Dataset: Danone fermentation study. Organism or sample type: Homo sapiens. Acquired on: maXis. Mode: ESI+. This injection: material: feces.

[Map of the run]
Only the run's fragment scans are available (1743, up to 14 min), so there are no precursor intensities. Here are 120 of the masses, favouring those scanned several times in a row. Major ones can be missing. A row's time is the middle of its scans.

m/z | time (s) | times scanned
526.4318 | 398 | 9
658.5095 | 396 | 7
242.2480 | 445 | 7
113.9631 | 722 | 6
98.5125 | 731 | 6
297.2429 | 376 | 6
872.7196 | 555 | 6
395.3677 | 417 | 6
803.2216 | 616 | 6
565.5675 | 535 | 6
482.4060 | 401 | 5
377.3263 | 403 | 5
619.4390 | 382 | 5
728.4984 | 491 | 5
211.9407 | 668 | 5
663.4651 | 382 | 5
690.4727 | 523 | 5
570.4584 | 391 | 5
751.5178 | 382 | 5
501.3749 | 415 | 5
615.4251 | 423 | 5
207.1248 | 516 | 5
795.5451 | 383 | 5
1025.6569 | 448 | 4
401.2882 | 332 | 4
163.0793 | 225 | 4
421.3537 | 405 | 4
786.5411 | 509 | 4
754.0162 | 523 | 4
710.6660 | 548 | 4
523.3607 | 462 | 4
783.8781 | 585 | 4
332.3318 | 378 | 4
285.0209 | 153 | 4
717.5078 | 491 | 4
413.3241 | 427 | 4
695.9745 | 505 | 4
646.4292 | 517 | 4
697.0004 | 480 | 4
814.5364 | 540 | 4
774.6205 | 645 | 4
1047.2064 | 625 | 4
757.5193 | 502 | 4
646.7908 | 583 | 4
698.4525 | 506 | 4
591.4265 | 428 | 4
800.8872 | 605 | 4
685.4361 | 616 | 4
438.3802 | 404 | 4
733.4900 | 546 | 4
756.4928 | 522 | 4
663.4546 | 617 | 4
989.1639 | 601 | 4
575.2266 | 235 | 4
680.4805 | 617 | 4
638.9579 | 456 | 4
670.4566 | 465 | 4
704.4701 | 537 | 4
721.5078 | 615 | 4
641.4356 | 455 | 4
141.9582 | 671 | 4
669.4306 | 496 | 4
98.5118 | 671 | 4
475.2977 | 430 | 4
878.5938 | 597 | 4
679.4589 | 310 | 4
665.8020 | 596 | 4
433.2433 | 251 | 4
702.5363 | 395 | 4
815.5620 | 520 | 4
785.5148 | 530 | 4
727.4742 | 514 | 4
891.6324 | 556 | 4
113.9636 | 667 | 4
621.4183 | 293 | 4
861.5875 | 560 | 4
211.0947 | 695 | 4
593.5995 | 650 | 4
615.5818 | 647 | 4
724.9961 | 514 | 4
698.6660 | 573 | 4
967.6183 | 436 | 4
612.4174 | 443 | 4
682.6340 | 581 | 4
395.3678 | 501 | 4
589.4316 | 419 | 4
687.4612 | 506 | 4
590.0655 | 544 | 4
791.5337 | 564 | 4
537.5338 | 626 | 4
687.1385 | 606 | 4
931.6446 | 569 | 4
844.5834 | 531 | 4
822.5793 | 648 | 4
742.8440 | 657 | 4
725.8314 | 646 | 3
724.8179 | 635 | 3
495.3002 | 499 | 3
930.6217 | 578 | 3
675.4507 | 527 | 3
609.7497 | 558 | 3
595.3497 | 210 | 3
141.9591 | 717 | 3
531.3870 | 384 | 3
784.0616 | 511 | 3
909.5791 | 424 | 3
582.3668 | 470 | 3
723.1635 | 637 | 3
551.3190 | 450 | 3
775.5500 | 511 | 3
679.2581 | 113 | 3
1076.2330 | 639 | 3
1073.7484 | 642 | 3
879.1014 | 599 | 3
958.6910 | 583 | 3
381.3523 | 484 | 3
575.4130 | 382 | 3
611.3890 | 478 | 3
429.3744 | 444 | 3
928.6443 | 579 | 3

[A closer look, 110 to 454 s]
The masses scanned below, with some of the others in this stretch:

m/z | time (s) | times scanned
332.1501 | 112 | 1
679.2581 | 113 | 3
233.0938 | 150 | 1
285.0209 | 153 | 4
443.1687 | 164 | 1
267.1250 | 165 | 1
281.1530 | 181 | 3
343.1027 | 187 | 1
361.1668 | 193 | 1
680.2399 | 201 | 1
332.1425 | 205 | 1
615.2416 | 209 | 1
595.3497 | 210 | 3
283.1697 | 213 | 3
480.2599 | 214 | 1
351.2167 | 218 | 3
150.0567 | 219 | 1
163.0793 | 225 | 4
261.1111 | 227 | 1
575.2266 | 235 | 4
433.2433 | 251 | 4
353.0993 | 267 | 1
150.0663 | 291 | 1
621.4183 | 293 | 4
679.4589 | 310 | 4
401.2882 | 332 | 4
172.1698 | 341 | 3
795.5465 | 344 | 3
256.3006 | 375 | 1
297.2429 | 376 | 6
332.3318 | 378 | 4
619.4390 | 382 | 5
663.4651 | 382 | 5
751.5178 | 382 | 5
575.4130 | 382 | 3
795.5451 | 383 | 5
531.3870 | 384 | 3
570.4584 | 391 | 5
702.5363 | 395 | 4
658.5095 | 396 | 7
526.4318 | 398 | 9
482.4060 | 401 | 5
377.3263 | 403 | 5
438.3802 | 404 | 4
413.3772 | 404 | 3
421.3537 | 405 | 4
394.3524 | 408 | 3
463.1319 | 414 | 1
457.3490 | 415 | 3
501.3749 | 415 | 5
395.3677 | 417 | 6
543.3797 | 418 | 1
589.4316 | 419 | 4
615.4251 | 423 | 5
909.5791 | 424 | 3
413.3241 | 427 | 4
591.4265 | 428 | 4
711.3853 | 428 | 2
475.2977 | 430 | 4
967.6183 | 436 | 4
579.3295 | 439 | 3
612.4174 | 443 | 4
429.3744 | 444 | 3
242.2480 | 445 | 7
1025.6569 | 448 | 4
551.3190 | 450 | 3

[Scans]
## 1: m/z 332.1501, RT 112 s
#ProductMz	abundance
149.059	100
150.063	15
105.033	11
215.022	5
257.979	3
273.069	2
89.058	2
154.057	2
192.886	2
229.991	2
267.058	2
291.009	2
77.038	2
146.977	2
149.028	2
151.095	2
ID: Ion formula probably C18H22NO5+. This ion alone may not settle the call. (p = 0.59).
Annotated peaks: 105.033: C7H5O+; 149.059: C9H9O2+ loss of C9H13NO3

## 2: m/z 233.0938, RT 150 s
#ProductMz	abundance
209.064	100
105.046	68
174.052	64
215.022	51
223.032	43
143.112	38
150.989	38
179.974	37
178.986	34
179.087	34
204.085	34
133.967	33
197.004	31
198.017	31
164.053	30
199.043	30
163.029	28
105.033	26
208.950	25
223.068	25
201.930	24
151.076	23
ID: Ion formula probably C12H18KO2+. This ion alone may not settle the call.

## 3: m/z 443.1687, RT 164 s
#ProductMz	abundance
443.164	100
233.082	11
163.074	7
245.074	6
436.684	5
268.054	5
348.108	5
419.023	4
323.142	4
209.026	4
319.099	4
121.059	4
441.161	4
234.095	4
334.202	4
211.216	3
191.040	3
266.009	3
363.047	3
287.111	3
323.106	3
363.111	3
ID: Ion formula probably C22H28NaO8+. A better scan would help confirm this.

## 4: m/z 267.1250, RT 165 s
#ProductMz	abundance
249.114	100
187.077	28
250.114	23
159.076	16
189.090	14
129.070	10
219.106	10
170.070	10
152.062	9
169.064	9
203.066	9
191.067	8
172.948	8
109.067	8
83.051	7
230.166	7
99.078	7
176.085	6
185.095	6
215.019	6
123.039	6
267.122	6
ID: Precursor loses H2O to 249.114. Small ions: 129.070 C10H9+. Ranked ion formulas (unconfirmed): C15H15N4O+, score 0.47. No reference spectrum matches.

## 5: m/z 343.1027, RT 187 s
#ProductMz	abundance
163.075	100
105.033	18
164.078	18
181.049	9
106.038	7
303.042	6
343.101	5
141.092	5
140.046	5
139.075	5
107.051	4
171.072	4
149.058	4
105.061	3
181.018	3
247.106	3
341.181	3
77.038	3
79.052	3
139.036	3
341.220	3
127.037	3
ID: Tentatively COc1cc(C(=O)OCC2OC(O)C(O)C(O)C2O)cc(OC)c1O or a related isomer (C15H20O10, [M+H-H2O]+). A better scan would help confirm this. (p = 0.50).
Annotated peaks: 105.033: C7H5O+; 139.075: C8H11O2+; 163.075: C10H11O2+ loss of C5H8O7; 181.049: C9H9O4+ loss of C6H10O5; 343.101: C15H19O9+ (precursor)

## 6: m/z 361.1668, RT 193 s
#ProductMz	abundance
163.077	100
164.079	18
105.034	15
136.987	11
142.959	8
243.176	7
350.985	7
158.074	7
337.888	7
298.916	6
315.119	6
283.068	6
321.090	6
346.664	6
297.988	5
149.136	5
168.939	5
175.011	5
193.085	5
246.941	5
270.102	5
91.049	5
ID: Ion formula C20H25O6+; adduct and structure open. A better scan would help confirm this.

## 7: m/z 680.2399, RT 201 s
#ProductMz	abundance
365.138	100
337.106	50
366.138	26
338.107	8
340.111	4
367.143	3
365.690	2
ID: Ranked ion formulas (unconfirmed): C28H42NO18+, score 0.70. Top candidate: [M+NH4]+ of C28H38O18. Under C28H42NO18+: peaks explained: 365.138 C22H21O5+, 338.107 C12H20NO10+, 337.106 C20H17O5+. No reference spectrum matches.

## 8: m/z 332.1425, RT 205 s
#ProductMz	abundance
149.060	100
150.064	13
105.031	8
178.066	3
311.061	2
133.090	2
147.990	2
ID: Ranked ion formulas (unconfirmed): C11H23N3NaO7+, score 0.16. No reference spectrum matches.

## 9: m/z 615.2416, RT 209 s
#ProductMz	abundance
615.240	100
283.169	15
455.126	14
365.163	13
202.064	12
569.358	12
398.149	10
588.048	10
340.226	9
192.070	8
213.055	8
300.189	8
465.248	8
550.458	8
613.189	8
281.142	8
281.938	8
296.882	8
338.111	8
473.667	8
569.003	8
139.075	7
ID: Ion formula probably C30H40NaO12+. A better scan would help confirm this.

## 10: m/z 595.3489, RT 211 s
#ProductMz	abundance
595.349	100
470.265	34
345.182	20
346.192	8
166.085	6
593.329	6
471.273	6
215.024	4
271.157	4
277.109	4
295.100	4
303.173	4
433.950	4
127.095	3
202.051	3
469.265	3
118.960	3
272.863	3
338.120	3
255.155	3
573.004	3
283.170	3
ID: Ion formula probably C33H47N4O6+. (p = 0.60). Likely class: Tetrapyrroles and derivatives.
Annotated peaks: 166.085: C7H10N4O+•; 255.155: C9H23N2O6+; 271.157: C17H21NO2+•; 277.109: C16H13N4O+; 283.170: C19H23O2+; 295.100: C21H13NO+•; 303.173: C22H23O+; 345.182: C19H25N2O4+; 470.265: C26H36N3O5+ loss of C7H11NO; 471.273: C28H39O6+ loss of C5H8N4; 595.349: C33H47N4O6+ (precursor)

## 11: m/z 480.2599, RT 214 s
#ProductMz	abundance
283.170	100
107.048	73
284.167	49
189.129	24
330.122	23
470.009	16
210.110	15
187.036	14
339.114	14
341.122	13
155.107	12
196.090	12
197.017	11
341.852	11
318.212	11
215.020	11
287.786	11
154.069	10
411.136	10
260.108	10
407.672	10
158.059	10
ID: Ion formula C25H38NO8+; adduct and structure open. A better scan would help confirm this.

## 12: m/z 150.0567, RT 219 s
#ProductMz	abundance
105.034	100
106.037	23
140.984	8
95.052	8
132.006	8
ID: Ion formula probably C8H8NO2+. (p = 0.63).
Annotated peaks: 105.034: C7H5O+ loss of CH3NO

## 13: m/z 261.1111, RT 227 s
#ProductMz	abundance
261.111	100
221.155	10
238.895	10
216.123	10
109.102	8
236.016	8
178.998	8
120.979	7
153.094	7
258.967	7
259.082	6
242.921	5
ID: Ion formula probably C13H18NaO4+. This ion alone may not settle the call.

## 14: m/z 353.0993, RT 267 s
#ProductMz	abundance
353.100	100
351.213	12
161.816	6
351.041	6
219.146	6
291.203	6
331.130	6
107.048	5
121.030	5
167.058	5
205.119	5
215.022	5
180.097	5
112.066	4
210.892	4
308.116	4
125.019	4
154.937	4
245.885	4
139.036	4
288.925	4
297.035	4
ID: Ion formula probably C18H18NaO6+. A better scan would help confirm this.

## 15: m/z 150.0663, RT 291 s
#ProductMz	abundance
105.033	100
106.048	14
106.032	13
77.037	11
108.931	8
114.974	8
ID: Ion formula probably C7H8N3O+. A better scan would help confirm this.

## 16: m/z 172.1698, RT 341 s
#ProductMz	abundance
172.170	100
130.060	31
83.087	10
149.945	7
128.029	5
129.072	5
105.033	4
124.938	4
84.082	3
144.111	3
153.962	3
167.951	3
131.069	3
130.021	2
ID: Ion formula probably C10H22NO+.

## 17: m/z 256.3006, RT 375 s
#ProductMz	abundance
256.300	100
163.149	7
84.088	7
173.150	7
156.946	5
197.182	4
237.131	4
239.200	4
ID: Ion formula probably C17H38N+. A better scan would help confirm this.

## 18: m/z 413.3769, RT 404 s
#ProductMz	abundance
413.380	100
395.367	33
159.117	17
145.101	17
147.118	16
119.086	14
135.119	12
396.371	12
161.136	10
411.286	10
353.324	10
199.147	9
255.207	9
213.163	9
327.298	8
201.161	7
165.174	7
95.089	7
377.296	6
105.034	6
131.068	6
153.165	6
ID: Ion formula C29H49O+; adduct and structure open.

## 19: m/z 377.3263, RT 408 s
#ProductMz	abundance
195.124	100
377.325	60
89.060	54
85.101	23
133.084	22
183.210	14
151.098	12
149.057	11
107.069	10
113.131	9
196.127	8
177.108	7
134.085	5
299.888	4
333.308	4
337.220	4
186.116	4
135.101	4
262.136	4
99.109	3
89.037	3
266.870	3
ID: Ion formula probably C21H45O5+. This ion alone may not settle the call.

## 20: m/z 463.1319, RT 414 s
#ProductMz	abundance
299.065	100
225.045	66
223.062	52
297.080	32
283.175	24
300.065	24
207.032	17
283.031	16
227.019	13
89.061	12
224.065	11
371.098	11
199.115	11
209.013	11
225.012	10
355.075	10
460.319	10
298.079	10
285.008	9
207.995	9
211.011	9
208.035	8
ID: Reads as siloxane background ion. (p = 0.94)

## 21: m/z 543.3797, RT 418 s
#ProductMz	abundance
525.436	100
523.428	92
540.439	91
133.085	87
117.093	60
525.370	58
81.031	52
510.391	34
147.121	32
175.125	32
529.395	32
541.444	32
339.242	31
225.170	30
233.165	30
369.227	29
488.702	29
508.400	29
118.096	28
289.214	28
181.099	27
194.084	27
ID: Precursor loses H2O to 525.370. No formula scored well. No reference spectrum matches.

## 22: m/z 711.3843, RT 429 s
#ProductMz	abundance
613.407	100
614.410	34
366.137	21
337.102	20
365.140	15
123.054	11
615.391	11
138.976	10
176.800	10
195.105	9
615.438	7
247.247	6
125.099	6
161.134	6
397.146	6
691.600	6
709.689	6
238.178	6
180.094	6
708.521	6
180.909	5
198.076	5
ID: Ion formula probably C35H61NaO11P+. (p = 0.62).
Annotated peaks: 613.407: C35H58NaO7+ loss of H3PO4

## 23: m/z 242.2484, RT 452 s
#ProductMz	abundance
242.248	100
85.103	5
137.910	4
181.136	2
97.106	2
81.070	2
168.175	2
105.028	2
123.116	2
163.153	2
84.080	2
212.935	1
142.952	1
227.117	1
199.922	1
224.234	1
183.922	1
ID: Ion formula probably C15H32NO+. A better scan would help confirm this.

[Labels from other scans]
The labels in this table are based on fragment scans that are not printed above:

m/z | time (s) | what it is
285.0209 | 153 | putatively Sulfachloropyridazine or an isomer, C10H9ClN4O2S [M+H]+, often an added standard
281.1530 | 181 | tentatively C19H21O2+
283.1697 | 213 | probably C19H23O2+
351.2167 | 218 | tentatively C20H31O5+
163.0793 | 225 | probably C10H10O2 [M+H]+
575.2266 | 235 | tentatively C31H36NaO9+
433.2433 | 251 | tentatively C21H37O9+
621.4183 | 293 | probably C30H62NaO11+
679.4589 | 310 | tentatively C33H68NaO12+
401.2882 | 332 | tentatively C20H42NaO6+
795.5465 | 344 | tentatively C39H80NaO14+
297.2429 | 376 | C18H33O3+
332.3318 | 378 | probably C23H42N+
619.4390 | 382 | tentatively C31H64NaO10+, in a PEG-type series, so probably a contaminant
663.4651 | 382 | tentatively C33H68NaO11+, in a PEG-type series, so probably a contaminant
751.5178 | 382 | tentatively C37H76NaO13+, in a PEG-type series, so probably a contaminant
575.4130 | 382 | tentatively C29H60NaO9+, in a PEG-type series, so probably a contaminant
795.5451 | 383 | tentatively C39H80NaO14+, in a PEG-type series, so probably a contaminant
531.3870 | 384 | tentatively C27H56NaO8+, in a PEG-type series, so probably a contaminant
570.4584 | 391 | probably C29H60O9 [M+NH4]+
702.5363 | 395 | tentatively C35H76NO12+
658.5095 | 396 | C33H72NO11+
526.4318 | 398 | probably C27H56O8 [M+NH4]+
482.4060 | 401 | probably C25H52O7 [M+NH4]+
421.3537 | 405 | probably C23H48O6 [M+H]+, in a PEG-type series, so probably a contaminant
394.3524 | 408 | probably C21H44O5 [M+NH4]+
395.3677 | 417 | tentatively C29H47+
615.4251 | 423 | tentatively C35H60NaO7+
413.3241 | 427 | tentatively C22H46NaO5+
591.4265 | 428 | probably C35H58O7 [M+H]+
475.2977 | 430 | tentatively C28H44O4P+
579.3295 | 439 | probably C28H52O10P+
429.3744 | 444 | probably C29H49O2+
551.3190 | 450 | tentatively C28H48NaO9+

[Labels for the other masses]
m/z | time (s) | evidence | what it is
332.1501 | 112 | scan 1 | tentatively C18H22NO5+
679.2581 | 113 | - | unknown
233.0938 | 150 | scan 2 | tentatively C12H18KO2+
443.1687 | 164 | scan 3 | tentatively C22H28NaO8+
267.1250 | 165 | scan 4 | unknown
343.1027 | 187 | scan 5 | tentatively COc1cc(C(=O)OCC2OC(O)C(O)C(O)C2O)cc(OC)c1O or an isomer, C15H20O10 [M+H-H2O]+
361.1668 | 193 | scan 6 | probably C20H25O6+
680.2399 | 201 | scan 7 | unknown
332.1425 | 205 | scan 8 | unknown
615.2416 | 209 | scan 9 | tentatively C30H40NaO12+
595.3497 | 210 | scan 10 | tentatively C33H47N4O6+
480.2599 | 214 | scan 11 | probably C25H38NO8+
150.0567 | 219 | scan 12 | tentatively C8H8NO2+
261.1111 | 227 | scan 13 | tentatively C13H18NaO4+
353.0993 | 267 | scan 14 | tentatively C18H18NaO6+
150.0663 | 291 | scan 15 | tentatively C7H8N3O+
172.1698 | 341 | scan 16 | tentatively C10H22NO+
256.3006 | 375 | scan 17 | tentatively C17H38N+
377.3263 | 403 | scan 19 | tentatively C21H45O5+, in a PEG-type series, so probably a contaminant
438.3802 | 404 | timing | probably [M+NH4]+ of the molecule that gives 421.3537 (C23H48O6), in a PEG-type series, so probably a contaminant
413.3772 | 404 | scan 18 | probably C29H49O+
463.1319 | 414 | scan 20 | probably a siloxane background ion
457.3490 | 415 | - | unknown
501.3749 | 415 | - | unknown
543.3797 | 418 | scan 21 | unknown
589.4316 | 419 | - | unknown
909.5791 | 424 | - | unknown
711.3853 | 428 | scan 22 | tentatively C35H61NaO11P+
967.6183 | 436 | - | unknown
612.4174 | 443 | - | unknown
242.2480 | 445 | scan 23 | tentatively C15H32NO+
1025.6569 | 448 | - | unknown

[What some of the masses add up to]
- At 405 s, 2 masses probably come from one molecule, C23H48O6, in a PEG-type series, so probably a contaminant: 421.3537 [M+H]+ and 438.3802 [M+NH4]+.